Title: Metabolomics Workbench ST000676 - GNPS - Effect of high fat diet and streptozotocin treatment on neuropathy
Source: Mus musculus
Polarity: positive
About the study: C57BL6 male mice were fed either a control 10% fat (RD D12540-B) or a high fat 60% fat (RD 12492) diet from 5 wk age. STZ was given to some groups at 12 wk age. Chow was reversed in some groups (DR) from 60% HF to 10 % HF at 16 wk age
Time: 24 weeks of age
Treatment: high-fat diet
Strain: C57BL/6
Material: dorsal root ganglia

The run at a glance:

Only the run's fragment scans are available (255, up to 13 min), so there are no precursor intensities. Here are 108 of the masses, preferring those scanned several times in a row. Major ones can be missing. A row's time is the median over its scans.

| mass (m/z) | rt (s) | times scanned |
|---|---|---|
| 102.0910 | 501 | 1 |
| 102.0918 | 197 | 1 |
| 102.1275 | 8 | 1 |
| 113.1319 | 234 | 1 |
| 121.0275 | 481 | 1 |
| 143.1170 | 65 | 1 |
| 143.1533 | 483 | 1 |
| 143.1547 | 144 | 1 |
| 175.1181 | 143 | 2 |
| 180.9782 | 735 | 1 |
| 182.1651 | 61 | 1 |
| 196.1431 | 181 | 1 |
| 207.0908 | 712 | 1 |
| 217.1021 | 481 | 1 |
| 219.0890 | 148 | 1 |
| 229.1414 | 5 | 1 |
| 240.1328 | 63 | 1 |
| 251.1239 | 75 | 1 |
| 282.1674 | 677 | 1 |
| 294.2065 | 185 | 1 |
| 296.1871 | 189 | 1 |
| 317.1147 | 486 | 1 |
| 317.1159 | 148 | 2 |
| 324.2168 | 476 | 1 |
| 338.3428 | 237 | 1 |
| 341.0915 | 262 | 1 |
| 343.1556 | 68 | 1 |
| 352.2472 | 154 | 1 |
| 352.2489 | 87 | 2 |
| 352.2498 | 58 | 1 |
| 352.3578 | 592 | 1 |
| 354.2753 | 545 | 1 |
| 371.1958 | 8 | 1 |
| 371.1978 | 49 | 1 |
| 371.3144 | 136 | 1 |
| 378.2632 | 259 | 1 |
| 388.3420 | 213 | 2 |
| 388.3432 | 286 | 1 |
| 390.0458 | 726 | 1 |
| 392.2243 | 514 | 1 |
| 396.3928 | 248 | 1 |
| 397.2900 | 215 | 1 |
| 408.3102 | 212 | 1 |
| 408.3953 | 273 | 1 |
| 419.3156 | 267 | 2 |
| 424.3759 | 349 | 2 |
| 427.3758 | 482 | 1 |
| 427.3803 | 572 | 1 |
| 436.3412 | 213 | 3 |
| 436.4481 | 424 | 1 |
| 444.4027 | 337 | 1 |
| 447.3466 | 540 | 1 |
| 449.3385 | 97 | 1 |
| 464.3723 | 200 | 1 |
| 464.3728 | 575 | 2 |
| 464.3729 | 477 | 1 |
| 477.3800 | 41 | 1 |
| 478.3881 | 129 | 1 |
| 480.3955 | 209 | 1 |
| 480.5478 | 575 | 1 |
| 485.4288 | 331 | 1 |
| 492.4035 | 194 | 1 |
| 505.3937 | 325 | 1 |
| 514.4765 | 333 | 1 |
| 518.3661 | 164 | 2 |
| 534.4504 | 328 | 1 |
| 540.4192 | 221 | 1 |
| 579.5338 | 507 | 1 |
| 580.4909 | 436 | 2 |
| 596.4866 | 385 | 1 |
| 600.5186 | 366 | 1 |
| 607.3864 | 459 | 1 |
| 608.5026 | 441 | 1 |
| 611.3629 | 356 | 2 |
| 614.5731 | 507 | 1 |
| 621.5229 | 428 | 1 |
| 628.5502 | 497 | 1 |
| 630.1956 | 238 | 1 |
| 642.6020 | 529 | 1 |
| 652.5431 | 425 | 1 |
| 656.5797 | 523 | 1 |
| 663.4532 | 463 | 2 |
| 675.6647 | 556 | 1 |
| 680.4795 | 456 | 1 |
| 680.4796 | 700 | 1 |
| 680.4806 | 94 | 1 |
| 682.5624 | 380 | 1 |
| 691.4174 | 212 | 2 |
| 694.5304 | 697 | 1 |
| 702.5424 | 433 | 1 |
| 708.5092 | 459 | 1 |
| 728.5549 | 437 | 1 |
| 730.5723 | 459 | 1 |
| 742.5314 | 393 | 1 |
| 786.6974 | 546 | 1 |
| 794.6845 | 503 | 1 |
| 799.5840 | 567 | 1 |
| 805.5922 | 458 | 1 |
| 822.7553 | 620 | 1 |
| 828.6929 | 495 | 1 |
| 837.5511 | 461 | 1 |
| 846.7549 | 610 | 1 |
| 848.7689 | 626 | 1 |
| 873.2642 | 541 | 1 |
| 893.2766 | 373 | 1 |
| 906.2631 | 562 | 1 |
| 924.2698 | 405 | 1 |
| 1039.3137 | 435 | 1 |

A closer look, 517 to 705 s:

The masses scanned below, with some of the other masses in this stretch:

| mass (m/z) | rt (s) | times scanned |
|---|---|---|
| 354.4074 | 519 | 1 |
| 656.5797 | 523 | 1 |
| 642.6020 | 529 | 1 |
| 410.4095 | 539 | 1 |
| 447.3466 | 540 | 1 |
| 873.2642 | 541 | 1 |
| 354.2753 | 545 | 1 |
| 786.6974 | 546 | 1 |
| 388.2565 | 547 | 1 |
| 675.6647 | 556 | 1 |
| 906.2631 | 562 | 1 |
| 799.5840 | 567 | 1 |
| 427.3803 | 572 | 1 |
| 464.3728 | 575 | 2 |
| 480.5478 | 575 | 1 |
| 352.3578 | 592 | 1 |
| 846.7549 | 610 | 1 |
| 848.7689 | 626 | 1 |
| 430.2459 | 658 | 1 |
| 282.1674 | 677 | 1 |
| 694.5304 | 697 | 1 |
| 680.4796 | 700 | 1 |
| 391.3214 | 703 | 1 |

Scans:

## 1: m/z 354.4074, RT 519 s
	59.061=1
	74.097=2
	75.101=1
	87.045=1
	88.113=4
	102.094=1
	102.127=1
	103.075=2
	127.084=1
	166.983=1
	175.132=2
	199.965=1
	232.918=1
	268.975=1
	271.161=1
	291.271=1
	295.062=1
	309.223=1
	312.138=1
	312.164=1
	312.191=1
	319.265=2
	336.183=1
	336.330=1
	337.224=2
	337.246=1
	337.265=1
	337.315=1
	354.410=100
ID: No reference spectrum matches. No confident formula. Fragments with one fitting formula: 102.127 C6H16N+, 88.113 C5H14N+, 87.045 C4H7O2+, 74.097 C4H12N+, 59.061 C2H7N2+.

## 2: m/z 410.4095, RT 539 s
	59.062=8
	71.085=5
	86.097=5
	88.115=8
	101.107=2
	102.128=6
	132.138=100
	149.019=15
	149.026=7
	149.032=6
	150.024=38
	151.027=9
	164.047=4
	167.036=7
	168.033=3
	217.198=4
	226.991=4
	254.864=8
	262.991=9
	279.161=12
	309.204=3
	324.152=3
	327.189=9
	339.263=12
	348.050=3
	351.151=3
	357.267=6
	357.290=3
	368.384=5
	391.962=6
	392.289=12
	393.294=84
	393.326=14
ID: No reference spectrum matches. No confident formula. Fragments with one fitting formula: 132.138 C7H18NO+, 102.128 C6H16N+, 86.097 C5H12N+.

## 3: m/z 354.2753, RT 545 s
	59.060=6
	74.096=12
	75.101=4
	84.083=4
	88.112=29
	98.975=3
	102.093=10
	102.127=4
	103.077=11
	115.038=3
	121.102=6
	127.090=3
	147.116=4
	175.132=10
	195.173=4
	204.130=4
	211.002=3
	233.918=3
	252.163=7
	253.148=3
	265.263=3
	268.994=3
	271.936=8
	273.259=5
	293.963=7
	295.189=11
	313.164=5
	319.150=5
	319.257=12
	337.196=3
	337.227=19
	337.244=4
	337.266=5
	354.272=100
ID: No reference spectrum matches. No confident formula. Fragments with one fitting formula: 121.102 C9H13+, 103.077 C5H11O2+, 102.127 C6H16N+, 88.112 C5H14N+, 74.096 C4H12N+, 59.060 C2H7N2+.

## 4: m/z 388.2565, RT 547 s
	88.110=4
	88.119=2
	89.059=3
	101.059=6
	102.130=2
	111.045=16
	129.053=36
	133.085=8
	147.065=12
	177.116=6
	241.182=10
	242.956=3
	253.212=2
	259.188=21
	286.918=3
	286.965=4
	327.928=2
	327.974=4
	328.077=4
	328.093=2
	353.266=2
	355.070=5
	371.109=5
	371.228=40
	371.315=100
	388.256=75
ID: Best ion formula, uncertain: C16H38NO9+.
Fragment ions:
  m/z 388.256 precursor
  m/z 371.228 C16H35O9+ (NH3 lost)
  m/z 259.188 C14H27O4+
  m/z 241.182 C14H25O3+
  m/z 147.065 C6H11O4+
  m/z 133.085 C6H13O3+
  m/z 129.053 C6H9O3+
  m/z 111.045 C6H7O2+
  m/z 101.059 C5H9O2+

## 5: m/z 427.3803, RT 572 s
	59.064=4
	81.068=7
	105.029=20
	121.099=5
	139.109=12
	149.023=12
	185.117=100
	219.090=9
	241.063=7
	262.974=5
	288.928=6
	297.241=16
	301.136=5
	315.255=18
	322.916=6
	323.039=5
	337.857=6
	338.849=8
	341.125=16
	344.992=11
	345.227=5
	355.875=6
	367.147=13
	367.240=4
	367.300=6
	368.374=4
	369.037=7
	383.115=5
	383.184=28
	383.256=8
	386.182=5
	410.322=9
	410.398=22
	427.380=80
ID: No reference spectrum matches. Tentative formulas, best first: C26H51O4+ 0.23.

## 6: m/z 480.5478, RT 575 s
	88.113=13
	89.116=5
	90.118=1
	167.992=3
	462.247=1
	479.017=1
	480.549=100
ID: Best ion formula, uncertain: C33H70N+. A better scan would help confirm this.
Fragment ions:
  m/z 480.549 precursor
  m/z 88.113 C5H14N+
Ranked candidates for C33H69N [M+H]+:
  N-hexadecyl-N-methylhexadecan-1-amine, CCCCCCCCCCCCCCCCN(C)CCCCCCCCCCCCCCCC 0.26
  N-methyl-N-tetradecyloctadecan-1-amine, CCCCCCCCCCCCCCCCCCN(C)CCCCCCCCCCCCCC 0.06
  something else 0.68

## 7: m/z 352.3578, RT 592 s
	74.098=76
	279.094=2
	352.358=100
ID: Best ion formula, uncertain: C23H46NO+. Likely class: Fatty Acyls.
Fragment ions:
  m/z 352.358 precursor
  m/z 74.098 C4H12N+

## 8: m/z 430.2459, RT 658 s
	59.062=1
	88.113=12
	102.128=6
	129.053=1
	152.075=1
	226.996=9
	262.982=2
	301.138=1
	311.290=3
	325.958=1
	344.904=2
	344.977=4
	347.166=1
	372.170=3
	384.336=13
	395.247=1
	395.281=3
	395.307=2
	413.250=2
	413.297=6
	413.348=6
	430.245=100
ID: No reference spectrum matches. No confident formula. Fragments with one fitting formula: 102.128 C6H16N+, 88.113 C5H14N+.

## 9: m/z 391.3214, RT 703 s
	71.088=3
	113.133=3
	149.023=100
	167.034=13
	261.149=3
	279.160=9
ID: Likely formula C25H42O3 ([M+H]+, ion C25H43O3+).

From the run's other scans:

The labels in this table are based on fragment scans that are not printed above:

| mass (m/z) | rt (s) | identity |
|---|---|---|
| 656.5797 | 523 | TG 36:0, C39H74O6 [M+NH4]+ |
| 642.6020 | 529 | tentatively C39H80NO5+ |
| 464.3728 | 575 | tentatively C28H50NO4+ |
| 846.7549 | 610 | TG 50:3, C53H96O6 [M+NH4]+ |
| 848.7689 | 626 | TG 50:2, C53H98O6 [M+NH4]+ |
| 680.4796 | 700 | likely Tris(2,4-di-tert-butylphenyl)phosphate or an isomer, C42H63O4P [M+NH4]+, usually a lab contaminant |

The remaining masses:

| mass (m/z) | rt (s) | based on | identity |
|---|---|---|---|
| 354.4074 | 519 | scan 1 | no label |
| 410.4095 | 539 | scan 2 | no label |
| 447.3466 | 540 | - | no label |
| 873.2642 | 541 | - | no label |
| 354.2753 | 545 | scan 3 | no label |
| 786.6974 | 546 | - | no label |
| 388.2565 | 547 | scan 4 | tentatively C16H38NO9+ |
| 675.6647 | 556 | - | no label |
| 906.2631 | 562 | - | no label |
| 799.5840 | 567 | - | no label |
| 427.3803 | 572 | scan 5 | no label |
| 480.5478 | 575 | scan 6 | tentatively C33H70N+ |
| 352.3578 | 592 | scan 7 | tentatively C23H46NO+ |
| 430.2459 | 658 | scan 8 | no label |
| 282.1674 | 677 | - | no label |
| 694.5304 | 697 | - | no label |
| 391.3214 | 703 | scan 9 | probably C25H42O3 [M+H]+ |